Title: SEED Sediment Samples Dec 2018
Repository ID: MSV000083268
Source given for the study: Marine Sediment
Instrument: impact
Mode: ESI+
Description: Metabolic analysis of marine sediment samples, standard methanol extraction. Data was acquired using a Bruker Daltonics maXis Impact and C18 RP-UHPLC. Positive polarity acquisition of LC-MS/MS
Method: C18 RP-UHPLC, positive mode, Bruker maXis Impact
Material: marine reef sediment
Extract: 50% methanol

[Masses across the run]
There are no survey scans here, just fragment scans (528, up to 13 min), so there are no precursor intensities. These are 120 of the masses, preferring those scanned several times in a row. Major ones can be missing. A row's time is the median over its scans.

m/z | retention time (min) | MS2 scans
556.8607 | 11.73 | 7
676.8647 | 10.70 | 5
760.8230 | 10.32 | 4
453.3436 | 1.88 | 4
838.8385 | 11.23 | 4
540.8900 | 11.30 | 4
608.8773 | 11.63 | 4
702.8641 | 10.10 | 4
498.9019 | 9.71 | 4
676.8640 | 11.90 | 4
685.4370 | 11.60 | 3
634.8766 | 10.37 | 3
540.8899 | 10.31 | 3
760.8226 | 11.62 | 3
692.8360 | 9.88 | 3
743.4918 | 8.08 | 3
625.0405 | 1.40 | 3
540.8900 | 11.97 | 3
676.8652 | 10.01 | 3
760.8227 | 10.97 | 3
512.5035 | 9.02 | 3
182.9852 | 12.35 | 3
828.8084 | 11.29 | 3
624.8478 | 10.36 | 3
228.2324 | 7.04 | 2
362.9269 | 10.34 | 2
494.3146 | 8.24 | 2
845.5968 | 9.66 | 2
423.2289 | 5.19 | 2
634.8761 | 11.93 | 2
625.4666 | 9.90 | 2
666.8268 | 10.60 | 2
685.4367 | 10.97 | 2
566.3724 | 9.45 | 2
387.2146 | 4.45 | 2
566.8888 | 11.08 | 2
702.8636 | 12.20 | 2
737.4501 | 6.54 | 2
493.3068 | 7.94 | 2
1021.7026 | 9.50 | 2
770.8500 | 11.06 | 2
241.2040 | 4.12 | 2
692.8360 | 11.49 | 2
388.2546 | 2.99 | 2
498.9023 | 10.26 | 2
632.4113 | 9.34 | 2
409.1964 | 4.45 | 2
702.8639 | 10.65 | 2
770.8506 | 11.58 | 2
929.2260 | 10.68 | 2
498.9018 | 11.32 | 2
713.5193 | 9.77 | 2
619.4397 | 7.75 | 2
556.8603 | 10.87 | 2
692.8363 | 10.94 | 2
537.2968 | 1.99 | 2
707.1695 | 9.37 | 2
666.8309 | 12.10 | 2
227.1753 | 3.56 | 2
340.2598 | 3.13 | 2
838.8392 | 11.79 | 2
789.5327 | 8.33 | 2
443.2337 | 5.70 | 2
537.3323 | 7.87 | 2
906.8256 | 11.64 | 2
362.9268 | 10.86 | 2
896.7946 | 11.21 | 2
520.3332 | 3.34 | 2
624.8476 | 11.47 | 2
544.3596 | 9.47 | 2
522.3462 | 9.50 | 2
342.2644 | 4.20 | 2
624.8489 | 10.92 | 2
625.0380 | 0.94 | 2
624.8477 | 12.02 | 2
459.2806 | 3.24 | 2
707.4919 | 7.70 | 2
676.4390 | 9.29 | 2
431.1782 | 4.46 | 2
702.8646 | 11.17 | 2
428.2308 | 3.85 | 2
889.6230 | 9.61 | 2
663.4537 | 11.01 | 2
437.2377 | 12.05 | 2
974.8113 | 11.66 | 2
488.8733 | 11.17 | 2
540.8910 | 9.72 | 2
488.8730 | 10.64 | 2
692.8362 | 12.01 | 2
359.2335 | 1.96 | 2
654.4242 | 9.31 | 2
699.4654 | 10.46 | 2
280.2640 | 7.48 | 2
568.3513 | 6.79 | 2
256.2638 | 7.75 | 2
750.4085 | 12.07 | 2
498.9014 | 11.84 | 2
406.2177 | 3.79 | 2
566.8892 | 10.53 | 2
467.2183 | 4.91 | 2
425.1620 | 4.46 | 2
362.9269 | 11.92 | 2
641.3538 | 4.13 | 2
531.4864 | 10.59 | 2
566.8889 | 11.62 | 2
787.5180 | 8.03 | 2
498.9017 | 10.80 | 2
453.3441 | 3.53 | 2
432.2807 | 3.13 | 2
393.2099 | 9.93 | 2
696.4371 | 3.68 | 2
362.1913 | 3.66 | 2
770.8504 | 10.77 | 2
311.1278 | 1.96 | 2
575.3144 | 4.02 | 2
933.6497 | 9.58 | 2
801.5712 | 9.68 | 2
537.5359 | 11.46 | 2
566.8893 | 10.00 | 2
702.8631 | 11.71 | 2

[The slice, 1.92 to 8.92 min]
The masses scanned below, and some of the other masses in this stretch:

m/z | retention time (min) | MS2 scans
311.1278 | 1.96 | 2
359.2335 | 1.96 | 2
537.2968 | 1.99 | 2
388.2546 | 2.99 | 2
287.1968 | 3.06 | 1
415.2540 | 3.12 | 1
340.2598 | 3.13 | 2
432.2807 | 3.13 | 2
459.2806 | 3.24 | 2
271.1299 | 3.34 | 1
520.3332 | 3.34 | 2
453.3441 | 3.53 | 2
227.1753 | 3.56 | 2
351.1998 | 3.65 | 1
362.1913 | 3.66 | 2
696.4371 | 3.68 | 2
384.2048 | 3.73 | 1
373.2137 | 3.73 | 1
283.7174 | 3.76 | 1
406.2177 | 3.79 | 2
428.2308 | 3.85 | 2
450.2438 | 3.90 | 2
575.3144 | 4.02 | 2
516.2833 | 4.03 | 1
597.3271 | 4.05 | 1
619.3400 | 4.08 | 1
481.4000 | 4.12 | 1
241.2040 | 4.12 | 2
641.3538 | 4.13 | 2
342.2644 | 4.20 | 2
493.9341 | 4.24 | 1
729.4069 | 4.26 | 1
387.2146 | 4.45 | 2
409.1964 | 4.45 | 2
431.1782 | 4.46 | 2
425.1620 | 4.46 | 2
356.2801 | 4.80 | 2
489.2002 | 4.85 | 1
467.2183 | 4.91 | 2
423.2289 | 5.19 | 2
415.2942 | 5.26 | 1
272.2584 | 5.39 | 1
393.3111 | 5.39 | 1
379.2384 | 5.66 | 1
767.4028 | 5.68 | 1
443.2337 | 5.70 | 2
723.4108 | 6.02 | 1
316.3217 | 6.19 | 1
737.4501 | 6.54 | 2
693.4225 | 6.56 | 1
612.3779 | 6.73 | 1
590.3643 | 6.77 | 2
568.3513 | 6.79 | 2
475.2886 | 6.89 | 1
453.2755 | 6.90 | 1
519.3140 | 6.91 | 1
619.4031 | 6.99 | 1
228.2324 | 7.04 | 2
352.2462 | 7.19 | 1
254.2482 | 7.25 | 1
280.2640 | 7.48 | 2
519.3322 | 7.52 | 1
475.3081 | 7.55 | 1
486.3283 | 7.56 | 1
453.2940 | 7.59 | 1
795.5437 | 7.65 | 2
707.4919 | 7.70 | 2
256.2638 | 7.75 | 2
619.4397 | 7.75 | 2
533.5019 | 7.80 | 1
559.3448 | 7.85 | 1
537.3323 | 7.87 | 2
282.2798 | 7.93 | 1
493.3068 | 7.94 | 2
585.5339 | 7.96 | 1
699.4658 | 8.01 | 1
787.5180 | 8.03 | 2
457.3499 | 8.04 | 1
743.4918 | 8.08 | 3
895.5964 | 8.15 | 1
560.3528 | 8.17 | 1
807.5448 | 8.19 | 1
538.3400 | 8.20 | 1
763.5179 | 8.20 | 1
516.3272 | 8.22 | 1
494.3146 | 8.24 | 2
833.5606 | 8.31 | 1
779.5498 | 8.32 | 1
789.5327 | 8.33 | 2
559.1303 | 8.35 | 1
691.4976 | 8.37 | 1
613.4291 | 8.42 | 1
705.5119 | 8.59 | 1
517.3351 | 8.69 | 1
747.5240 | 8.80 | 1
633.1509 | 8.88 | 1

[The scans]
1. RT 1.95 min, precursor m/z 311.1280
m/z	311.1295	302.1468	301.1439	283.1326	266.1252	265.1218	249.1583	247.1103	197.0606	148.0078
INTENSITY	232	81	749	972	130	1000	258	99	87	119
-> Tentative composition C19H19O4+.
Fragment ions:
311.1295 = precursor
283.1326 = C18H19O3+ (CO lost)
265.1218 = C18H17O2+ (CH2O2 lost)

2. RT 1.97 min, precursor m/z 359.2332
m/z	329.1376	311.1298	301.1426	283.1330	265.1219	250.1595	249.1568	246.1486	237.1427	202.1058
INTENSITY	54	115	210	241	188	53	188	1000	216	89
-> Formula candidates: C21H31N2O3+, score 0.12.

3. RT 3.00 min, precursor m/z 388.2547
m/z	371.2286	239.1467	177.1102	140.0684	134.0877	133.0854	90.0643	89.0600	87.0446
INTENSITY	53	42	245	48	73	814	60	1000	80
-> [M+NH4]+ of C16H34O9, probably Octaethylene glycol, OCCOCCOCCOCCOCCOCCOCCOCCO. Class: Organooxygen compounds.
Structure candidates for C16H34O9 [M+NH4]+, most likely first:
Octaethylene glycol, OCCOCCOCCOCCOCCOCCOCCOCCO (0.87)
something else (0.13)
Fragment ions:
133.0854 = C6H13O3+
89.0600 = C4H9O2+
87.0446 = C4H7O2+

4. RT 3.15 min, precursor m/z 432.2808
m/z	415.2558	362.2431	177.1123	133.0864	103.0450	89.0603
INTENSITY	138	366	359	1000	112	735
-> [M+NH4]+ of C18H38O10, probably Nonaethylene glycol, OCCOCCOCCOCCOCCOCCOCCOCCOCCO. Class: Organooxygen compounds.
Structure candidates for C18H38O10 [M+NH4]+, most likely first:
Nonaethylene glycol, OCCOCCOCCOCCOCCOCCOCCOCCOCCO (0.85)
something else (0.15)
Fragment ions:
177.1123 = C8H17O4+
133.0864 = C6H13O3+
89.0603 = C4H9O2+

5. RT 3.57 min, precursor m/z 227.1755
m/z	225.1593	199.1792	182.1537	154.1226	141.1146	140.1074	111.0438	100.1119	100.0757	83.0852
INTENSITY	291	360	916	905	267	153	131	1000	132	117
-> Tentatively 1,8-diazacyclotetradecane-2,7-dione, O=C1CCCCC(=O)NCCCCCCN1 (C12H22N2O2, [M+H]+).
Structure candidates for C12H22N2O2 [M+H]+, most likely first:
1,8-diazacyclotetradecane-2,7-dione, O=C1CCCCC(=O)NCCCCCCN1 (0.58)
something else (0.42)
Fragment ions:
182.1537 = C11H20NO+ (CH3NO lost)
154.1226 = C9H16NO+ (C3H7NO lost)
140.1074 = C8H14NO+ (C4H9NO lost)
111.0438 = C6H7O2+
100.1119 = C6H14N+
100.0757 = C5H10NO+
83.0852 = C6H11+

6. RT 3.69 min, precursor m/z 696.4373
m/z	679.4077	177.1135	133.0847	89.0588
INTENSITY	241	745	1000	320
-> Composition C30H66NO16+; not identified further.

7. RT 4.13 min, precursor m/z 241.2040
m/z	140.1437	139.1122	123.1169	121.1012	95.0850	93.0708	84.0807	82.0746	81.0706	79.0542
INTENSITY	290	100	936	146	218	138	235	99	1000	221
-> Small ions: 140.1437 C9H18N+, 84.0807 C5H10N+.

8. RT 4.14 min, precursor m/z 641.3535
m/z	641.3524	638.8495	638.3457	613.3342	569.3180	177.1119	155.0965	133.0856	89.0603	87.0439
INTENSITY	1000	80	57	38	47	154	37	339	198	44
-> Small ions: 133.0856 C6H13O3+, 87.0439 C4H7O2+.

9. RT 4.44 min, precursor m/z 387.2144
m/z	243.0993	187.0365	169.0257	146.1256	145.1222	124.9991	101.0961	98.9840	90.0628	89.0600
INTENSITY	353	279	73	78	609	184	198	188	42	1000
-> [M+H]+ of C16H35O8P, probably bis[2-(2-butoxyethoxy)ethyl] hydrogen phosphate, CCCCOCCOCCOP(=O)(O)OCCOCCOCCCC. Class: Organic phosphoric acids and derivatives.
Structure candidates for C16H35O8P [M+H]+, most likely first:
bis[2-(2-butoxyethoxy)ethyl] hydrogen phosphate, CCCCOCCOCCOP(=O)(O)OCCOCCOCCCC (0.70)
something else (0.30)
Fragment ions:
243.0993 = C8H20O6P+
187.0365 = C4H12O6P+
169.0257 = C4H10O5P+
145.1222 = C8H17O2+
124.9991 = C2H6O4P+
101.0961 = C6H13O+
98.9840 = H4O4P+
89.0600 = C4H9O2+

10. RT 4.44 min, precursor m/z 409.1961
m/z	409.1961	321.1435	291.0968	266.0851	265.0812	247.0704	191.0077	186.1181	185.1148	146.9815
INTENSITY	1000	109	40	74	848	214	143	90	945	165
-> Elutes with scan 9, and the two masses fit one molecule, C16H35O8P, as [M+H]+ there and [M+Na]+ here. Tentatively bis[2-(2-butoxyethoxy)ethyl] hydrogen phosphate, CCCCOCCOCCOP(=O)(O)OCCOCCOCCCC (C16H35O8P, [M+Na]+). Class: Organic phosphoric acids and derivatives.
Structure candidates for C16H35O8P [M+Na]+, most likely first:
bis[2-(2-butoxyethoxy)ethyl] hydrogen phosphate, CCCCOCCOCCOP(=O)(O)OCCOCCOCCCC (0.69)
something else (0.31)
Fragment ions:
409.1961 = precursor
321.1435 = C12H27NaO6P+ (C4H8O2 lost)
291.0968 = C10H21NaO6P+
265.0812 = C8H19NaO6P+
247.0704 = C8H17NaO5P+
191.0077 = C4H9NaO5P+
185.1148 = C8H18NaO3+
146.9815 = C2H5NaO4P+

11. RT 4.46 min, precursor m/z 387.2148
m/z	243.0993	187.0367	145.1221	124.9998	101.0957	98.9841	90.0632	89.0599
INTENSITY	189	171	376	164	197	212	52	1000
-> [M+H]+ of C16H35O8P, probably bis[2-(2-butoxyethoxy)ethyl] hydrogen phosphate, CCCCOCCOCCOP(=O)(O)OCCOCCOCCCC. Class: Organic phosphoric acids and derivatives.
Structure candidates for C16H35O8P [M+H]+, most likely first:
bis[2-(2-butoxyethoxy)ethyl] hydrogen phosphate, CCCCOCCOCCOP(=O)(O)OCCOCCOCCCC (0.70)
something else (0.30)
Fragment ions:
243.0993 = C8H20O6P+
187.0367 = C4H12O6P+
145.1221 = C8H17O2+
124.9998 = C2H6O4P+
101.0957 = C6H13O+
98.9841 = H4O4P+
89.0599 = C4H9O2+

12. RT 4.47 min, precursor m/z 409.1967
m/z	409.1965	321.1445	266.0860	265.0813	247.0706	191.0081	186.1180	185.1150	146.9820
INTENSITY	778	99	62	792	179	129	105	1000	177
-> Elutes with scan 9, and together they fit one molecule, C16H35O8P, as [M+H]+ there and [M+Na]+ here. Tentatively bis[2-(2-butoxyethoxy)ethyl] hydrogen phosphate, CCCCOCCOCCOP(=O)(O)OCCOCCOCCCC (C16H35O8P, [M+Na]+). Class: Organic phosphoric acids and derivatives.
Structure candidates for C16H35O8P [M+Na]+, most likely first:
bis[2-(2-butoxyethoxy)ethyl] hydrogen phosphate, CCCCOCCOCCOP(=O)(O)OCCOCCOCCCC (0.69)
something else (0.31)
Fragment ions:
409.1965 = precursor
265.0813 = C8H19NaO6P+
247.0706 = C8H17NaO5P+
191.0081 = C4H9NaO5P+
185.1150 = C8H18NaO3+
146.9820 = C2H5NaO4P+

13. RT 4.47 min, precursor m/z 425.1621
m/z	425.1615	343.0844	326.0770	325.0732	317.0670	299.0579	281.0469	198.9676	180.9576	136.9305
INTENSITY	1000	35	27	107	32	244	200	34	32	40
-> Reads as metal adduct ion.

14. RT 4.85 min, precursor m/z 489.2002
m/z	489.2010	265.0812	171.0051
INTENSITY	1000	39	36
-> Tentative composition C26H30N2NaO6+. A better scan would help confirm this.
Fragment ions:
489.2010 = precursor
265.0812 = C12H13N2O5+

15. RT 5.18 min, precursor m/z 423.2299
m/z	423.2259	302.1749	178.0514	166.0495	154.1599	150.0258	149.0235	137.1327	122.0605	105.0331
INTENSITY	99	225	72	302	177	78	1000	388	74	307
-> Ion C25H31N2O4+, likely [M+H]+ of C25H30N2O4; structure open. Class: Benzene and substituted derivatives.
Fragment ions:
423.2259 = precursor
302.1749 = C18H24NO3+
166.0495 = C8H8NO3+
149.0235 = C8H5O3+
137.1327 = C10H17+
122.0605 = C7H8NO+
105.0331 = C7H5O+

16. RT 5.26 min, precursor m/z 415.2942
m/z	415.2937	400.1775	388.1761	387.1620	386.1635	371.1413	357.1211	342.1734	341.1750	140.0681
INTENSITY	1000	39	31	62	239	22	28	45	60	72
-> Tentative composition C23H40N2NaO3+. Another ion of the same compound would help confirm this.

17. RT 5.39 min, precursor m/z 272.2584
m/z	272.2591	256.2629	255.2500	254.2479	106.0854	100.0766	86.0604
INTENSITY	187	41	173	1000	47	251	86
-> Ion C16H34NO2+, likely [M+H]+ of C16H33NO2; structure open.
Structure candidates for C16H33NO2 [M+H]+, most likely first:
CCCCCCCCCCCCN1CCOC(O)C1 (in silico) (0.11)
something else (0.89)
Fragment ions:
272.2591 = precursor
254.2479 = C16H32NO+ (H2O lost)
106.0854 = C4H12NO2+
86.0604 = C4H8NO+

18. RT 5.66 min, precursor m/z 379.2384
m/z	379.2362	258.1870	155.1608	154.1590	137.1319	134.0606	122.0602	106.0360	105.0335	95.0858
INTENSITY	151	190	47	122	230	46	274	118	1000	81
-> Tentatively N-[(5-benzamido-1,3,3-trimethylcyclohexyl)methyl]benzamide, CC1(C)CC(NC(=O)c2ccccc2)CC(C)(CNC(=O)c2ccccc2)C1 (C24H30N2O2, [M+H]+). Class: Benzene and substituted derivatives.
Structure candidates for C24H30N2O2 [M+H]+, most likely first:
N-[(5-benzamido-1,3,3-trimethylcyclohexyl)methyl]benzamide, CC1(C)CC(NC(=O)c2ccccc2)CC(C)(CNC(=O)c2ccccc2)C1 (0.65)
N-[4-(2-benzamidopropan-2-yl)-1-methylcyclohexyl]benzamide, CC1(NC(=O)c2ccccc2)CCC(C(C)(C)NC(=O)c2ccccc2)CC1 (0.04)
something else (0.31)
Fragment ions:
379.2362 = precursor
154.1590 = C10H20N+
137.1319 = C10H17+
134.0606 = C8H8NO+
122.0602 = C7H8NO+
105.0335 = C7H5O+
95.0858 = C7H11+

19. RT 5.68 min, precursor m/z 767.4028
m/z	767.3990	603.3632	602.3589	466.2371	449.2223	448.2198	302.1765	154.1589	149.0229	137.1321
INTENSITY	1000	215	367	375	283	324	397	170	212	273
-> Ion C44H55N4O8+, likely [M+H]+ of C44H54N4O8; structure open.
Fragment ions:
767.3990 = precursor
602.3589 = C36H48N3O5+
466.2371 = C31H32NO3+
449.2223 = C30H29N2O2+
448.2198 = C23H32N2O7+•
302.1765 = C21H22N2+•
154.1589 = C10H20N+
149.0229 = C8H5O3+
137.1321 = C10H17+

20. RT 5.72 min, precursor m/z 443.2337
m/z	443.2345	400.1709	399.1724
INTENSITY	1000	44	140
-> Composition C28H31N2O3+; not identified further. A better scan would help confirm this.

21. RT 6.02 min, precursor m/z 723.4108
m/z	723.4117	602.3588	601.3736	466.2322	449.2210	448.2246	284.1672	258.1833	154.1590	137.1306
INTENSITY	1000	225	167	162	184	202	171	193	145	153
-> Ion C43H55N4O6+, likely [M+H]+ of C43H54N4O6; structure open.
Fragment ions:
723.4117 = precursor
602.3588 = C36H48N3O5+
601.3736 = C36H49N4O4+
466.2322 = C26H32N3O5+
449.2210 = C30H29N2O2+
258.1833 = C15H22N4+•
154.1590 = C10H20N+

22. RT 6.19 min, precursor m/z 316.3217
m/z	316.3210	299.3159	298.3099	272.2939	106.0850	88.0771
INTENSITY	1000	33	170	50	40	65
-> Composition C19H42NO2+; not identified further. A better scan would help confirm this.
Fragment ions:
316.3210 = precursor
298.3099 = C19H40NO+ (H2O lost)
272.2939 = C17H38NO+ (C2H4O lost)

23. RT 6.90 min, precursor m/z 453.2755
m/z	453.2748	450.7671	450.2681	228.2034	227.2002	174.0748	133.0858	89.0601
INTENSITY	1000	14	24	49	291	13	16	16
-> Tentatively Repaglinide, CCOc1cc(CC(=O)NC(CC(C)C)c2ccccc2N2CCCCC2)ccc1C(=O)O (C27H36N2O4, [M+H]+). A better scan would help confirm this.
Structure candidates for C27H36N2O4 [M+H]+, most likely first:
Repaglinide, CCOc1cc(CC(=O)NC(CC(C)C)c2ccccc2N2CCCCC2)ccc1C(=O)O (0.56)
something else (0.44)
Fragment ions:
453.2748 = precursor
227.2002 = C14H27O2+

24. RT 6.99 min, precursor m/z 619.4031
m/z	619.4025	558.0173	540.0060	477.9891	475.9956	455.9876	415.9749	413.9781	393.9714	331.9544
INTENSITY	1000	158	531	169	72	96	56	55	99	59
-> Tentative composition C30H60NaO11+.

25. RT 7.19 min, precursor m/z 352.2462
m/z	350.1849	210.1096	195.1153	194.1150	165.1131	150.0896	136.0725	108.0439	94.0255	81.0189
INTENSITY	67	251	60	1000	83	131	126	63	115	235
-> Ion C18H35NNaO4+, likely [M+Na]+ of C18H35NO4; structure open.
Structure candidates for C18H35NO4 [M+Na]+, most likely first:
CCCCCCCCC1OOC(CCCCCCCC(N)=O)O1 (in silico) (0.19)
something else (0.81)
Fragment ions:
210.1096 = C9H17NNaO3+
194.1150 = C9H17NNaO2+
150.0896 = C7H13NNaO+
136.0725 = C6H11NNaO+
108.0439 = C6H6NO+
94.0255 = C3H5NNaO+

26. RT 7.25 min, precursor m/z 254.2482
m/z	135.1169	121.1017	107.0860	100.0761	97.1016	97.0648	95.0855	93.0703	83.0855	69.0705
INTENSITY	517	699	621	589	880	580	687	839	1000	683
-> Ion C16H32NO+, likely [M+H]+ of C16H31NO; structure open. Class: Fatty Acyls.
Fragment ions:
135.1169 = C10H15+
121.1017 = C9H13+
107.0860 = C8H11+
100.0761 = C5H10NO+
97.1016 = C7H13+
97.0648 = C6H9O+
95.0855 = C7H11+
93.0703 = C7H9+
83.0855 = C6H11+
69.0705 = C5H9+

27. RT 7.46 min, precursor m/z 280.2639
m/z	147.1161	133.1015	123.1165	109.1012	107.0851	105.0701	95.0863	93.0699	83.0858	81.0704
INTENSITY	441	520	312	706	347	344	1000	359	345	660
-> Tentatively the lipid FA 18:2 amide (C18H33NO, [M+H]+).
Fragment ions:
147.1161 = C11H15+
133.1015 = C10H13+
123.1165 = C9H15+
109.1012 = C8H13+
107.0851 = C8H11+
105.0701 = C8H9+
95.0863 = C7H11+
93.0699 = C7H9+
83.0858 = C6H11+
81.0704 = C6H9+

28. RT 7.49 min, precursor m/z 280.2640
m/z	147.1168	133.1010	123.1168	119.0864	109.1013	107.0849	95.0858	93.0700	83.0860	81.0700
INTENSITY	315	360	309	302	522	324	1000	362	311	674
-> Tentatively the lipid FA 18:2 amide (C18H33NO, [M+H]+).
Fragment ions:
147.1168 = C11H15+
133.1010 = C10H13+
123.1168 = C9H15+
109.1013 = C8H13+
107.0849 = C8H11+
95.0858 = C7H11+
93.0700 = C7H9+
83.0860 = C6H11+
81.0700 = C6H9+

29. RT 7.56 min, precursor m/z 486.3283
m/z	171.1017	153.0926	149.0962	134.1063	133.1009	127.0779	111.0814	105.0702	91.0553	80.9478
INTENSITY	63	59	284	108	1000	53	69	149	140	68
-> Small ions: 171.1017 C9H15O3+, 149.0962 C10H13O+, 133.1009 C10H13+, 105.0702 C8H9+.

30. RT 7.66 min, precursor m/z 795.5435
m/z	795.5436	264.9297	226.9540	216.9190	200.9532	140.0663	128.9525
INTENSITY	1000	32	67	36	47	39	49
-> Tentative composition C39H80NaO14+. Another ion of the same compound would help confirm this.

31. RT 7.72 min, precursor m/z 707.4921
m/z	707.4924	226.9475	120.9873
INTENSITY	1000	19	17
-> Tentative composition C35H72NaO12+. Another ion of the same compound would help confirm this.

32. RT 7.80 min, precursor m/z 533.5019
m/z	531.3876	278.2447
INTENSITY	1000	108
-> Tentative composition C32H66N2NaO2+. Some main peaks are unassigned, so the spectrum may be mixed.

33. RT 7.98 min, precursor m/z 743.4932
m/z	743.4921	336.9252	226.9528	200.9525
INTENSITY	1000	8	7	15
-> Composition C38H72NaO12+; not identified further. Another ion of the same compound would help confirm this.

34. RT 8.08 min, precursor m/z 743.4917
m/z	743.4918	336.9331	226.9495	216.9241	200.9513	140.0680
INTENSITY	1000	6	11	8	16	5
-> Composition C38H72NaO12+; not identified further. Another ion of the same compound would help confirm this.

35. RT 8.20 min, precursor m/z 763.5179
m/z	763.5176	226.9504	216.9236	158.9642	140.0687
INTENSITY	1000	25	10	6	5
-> Tentative composition C38H76NaO13+. A better scan would help confirm this.

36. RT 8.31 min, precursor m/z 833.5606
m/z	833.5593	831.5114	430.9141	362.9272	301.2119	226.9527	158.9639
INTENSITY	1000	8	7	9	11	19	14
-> Tentative composition C42H82NaO14+. Another ion of the same compound would help confirm this.

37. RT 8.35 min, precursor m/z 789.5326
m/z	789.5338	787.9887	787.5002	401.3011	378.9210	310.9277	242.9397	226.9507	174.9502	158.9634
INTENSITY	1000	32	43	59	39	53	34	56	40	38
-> Tentative composition C40H78NaO13+. Another ion of the same compound would help confirm this.

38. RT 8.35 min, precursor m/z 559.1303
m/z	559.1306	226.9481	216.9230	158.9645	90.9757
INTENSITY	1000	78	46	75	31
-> Reads as siloxane background ion. A better scan would help confirm this.

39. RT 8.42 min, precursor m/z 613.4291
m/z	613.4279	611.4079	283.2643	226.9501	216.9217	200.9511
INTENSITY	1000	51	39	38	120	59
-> Composition C32H62NaO9+; not identified further. Another ion of the same compound would help confirm this.

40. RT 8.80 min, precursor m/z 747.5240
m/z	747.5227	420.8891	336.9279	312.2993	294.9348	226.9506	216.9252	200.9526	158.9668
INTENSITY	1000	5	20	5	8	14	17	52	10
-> Tentative composition C38H76NaO12+. A better scan would help confirm this.

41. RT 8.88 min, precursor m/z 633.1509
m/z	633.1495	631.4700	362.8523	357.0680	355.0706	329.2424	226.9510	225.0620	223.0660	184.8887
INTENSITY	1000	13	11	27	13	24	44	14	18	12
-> Tentative composition C33H31Cl2N4O3S+. A better scan would help confirm this.
Structure candidates for C33H30Cl2N4O3S [M+H]+, most likely first:
Cc1cc(C)c(C2C(C#N)=C(N)N(c3ccc(Cl)c([N+](=O)[O-])c3)C3=C2C(=O)CC(C)(C)C3)cc1CSc1ccc(Cl)cc1 (0.06)
Cc1cc(CSc2ccc(Cl)cc2)c(C)c(C2C(C#N)=C(N)N(c3cc([N+](=O)[O-])ccc3Cl)C3=C2C(=O)CC(C)(C)C3)c1 (0.03)
Cc1cc(C)c(C2C(C#N)=C(N)N(c3cc([N+](=O)[O-])ccc3Cl)C3=C2C(=O)CC(C)(C)C3)cc1CSc1ccc(Cl)cc1 (0.03)
something else (0.88)
Fragment ions:
633.1495 = precursor
355.0706 = C15H17Cl2N4O2+
223.0660 = C8H16ClN2OS+

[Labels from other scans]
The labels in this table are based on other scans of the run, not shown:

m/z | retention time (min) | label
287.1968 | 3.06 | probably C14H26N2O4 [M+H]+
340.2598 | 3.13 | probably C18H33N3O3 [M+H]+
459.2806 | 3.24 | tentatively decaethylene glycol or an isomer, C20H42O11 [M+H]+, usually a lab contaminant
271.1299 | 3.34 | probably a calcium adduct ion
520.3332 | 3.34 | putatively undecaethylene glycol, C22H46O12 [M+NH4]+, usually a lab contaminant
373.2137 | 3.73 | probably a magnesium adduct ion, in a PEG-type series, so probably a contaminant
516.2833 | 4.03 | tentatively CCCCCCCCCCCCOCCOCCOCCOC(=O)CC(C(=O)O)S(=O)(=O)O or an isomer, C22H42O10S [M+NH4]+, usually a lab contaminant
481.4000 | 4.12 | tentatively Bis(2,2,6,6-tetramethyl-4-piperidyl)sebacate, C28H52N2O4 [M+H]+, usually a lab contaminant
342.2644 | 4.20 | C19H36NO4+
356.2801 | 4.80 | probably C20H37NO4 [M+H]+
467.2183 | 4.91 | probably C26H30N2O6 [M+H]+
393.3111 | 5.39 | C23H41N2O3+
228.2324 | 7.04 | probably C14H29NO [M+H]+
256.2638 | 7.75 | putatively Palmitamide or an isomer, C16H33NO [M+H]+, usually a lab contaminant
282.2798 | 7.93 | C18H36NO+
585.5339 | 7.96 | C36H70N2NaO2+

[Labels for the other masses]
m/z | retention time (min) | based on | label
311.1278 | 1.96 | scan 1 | tentatively C19H19O4+
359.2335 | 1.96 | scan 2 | unlabelled
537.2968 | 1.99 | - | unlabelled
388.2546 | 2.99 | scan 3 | likely Octaethylene glycol, C16H34O9 [M+NH4]+, usually a lab contaminant
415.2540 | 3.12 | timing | probably [M+H]+ of the molecule that gives 432.2807 (likely Nonaethylene glycol), usually a lab contaminant
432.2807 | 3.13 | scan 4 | likely Nonaethylene glycol, C18H38O10 [M+NH4]+, usually a lab contaminant
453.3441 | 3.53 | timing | probably [2M+H]+ of the molecule that gives 227.1753 (tentatively 1,8-diazacyclotetradecane-2,7-dione), usually a lab contaminant
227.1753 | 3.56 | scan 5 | tentatively 1,8-diazacyclotetradecane-2,7-dione, C12H22N2O2 [M+H]+, usually a lab contaminant
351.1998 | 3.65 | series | probably an ethoxylated polymer, one of a series 44.026 Da apart in neutral mass
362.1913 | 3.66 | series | probably an ethoxylated polymer, one of a series 44.026 Da apart in neutral mass
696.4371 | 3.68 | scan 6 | probably C30H66NO16+, in a PEG-type series, so probably a contaminant
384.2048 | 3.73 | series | probably an ethoxylated polymer, one of a series 44.026 Da apart in neutral mass
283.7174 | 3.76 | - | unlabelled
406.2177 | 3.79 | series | probably an ethoxylated polymer, one of a series 44.026 Da apart in neutral mass
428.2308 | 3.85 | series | probably an ethoxylated polymer, one of a series 44.026 Da apart in neutral mass
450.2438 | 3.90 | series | probably an ethoxylated polymer, one of a series 44.026 Da apart in neutral mass
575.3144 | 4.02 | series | probably an ethoxylated polymer, one of a series 44.026 Da apart in neutral mass
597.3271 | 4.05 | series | probably an ethoxylated polymer, one of a series 44.026 Da apart in neutral mass
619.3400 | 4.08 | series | probably an ethoxylated polymer, one of a series 44.026 Da apart in neutral mass
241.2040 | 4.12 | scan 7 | unlabelled
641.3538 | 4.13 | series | probably an ethoxylated polymer, one of a series 44.026 Da apart in neutral mass
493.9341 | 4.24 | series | probably an ethoxylated polymer, one of a series 44.026 Da apart in neutral mass
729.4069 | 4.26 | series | probably an ethoxylated polymer, one of a series 44.026 Da apart in neutral mass
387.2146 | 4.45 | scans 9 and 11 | likely bis[2-(2-butoxyethoxy)ethyl] hydrogen phosphate, C16H35O8P [M+H]+, usually a lab contaminant
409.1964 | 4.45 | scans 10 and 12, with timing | probably [M+Na]+ of the molecule that gives 387.2146 (C16H35O8P), usually a lab contaminant
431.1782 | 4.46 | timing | probably [M+2Na-H]+ of the molecule that gives 387.2146 (C16H35O8P), usually a lab contaminant
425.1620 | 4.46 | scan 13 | probably a metal adduct ion
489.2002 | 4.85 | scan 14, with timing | probably [M+Na]+ of the molecule that gives 467.2183 (C26H30N2O6)
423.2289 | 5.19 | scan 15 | probably C25H30N2O4 [M+H]+
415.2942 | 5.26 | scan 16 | tentatively C23H40N2NaO3+
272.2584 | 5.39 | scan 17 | probably C16H33NO2 [M+H]+
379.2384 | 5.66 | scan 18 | tentatively N-[(5-benzamido-1,3,3-trimethylcyclohexyl)methyl]benzamide, C24H30N2O2 [M+H]+, usually a lab contaminant
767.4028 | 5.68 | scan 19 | probably C44H54N4O8 [M+H]+
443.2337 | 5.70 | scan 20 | probably C28H31N2O3+
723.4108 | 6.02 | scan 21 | probably C43H54N4O6 [M+H]+
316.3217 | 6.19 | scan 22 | probably C19H42NO2+
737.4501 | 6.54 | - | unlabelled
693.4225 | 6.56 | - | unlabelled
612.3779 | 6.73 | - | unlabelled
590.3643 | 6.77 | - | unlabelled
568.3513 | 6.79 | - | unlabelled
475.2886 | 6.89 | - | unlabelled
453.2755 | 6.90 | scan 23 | tentatively Repaglinide, C27H36N2O4 [M+H]+
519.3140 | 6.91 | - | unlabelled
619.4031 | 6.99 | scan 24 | tentatively C30H60NaO11+
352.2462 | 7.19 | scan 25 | probably C18H35NO4 [M+Na]+
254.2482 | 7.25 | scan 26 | probably C16H31NO [M+H]+
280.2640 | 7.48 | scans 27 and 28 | tentatively FA 18:2 amide, C18H33NO [M+H]+
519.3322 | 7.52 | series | probably an ethoxylated polymer, one of a series 44.026 Da apart in neutral mass
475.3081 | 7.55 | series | probably an ethoxylated polymer, one of a series 44.026 Da apart in neutral mass
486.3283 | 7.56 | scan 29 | unlabelled
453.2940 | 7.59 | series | probably an ethoxylated polymer, one of a series 44.026 Da apart in neutral mass
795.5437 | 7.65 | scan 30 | tentatively C39H80NaO14+
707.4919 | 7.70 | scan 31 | tentatively C35H72NaO12+
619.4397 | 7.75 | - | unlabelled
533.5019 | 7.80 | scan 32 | tentatively C32H66N2NaO2+ (the spectrum may be mixed)
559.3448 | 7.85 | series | probably an ethoxylated polymer, one of a series 44.026 Da apart in neutral mass
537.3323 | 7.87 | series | probably an ethoxylated polymer, one of a series 44.026 Da apart in neutral mass
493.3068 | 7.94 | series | probably an ethoxylated polymer, one of a series 44.026 Da apart in neutral mass
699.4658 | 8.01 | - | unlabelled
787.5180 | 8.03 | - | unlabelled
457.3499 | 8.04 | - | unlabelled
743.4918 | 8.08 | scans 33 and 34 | probably C38H72NaO12+
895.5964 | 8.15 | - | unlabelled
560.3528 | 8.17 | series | probably an ethoxylated polymer, one of a series 44.026 Da apart in neutral mass
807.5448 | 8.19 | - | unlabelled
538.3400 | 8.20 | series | probably an ethoxylated polymer, one of a series 44.026 Da apart in neutral mass
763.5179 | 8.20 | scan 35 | tentatively C38H76NaO13+
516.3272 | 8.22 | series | probably an ethoxylated polymer, one of a series 44.026 Da apart in neutral mass
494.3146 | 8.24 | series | probably an ethoxylated polymer, one of a series 44.026 Da apart in neutral mass
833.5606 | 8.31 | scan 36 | tentatively C42H82NaO14+
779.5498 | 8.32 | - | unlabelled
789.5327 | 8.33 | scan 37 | tentatively C40H78NaO13+
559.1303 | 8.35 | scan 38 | probably a siloxane background ion
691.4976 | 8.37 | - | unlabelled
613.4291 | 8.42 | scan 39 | probably C32H62NaO9+
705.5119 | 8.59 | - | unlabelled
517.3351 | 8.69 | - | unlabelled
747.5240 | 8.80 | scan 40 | tentatively C38H76NaO12+
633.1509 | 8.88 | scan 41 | tentatively C33H31Cl2N4O3S+

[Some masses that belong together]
- At 3.13 min, 2 masses probably come from one molecule, likely Nonaethylene glycol (C18H38O10), usually a lab contaminant: 432.2807 [M+NH4]+ and 415.2540 [M+H]+.
- At 3.56 min, 2 masses probably come from one molecule, tentatively 1,8-diazacyclotetradecane-2,7-dione (C12H22N2O2), usually a lab contaminant: 227.1753 [M+H]+ and 453.3441 [2M+H]+.
- At 4.45 min, 3 masses probably come from one molecule, likely bis[2-(2-butoxyethoxy)ethyl] hydrogen phosphate (C16H35O8P), usually a lab contaminant: 387.2146 [M+H]+, 409.1964 [M+Na]+ and 431.1782 [M+2Na-H]+.
- At 4.91 min, 2 masses probably come from one molecule, C26H30N2O6: 467.2183 [M+H]+ and 489.2002 [M+Na]+.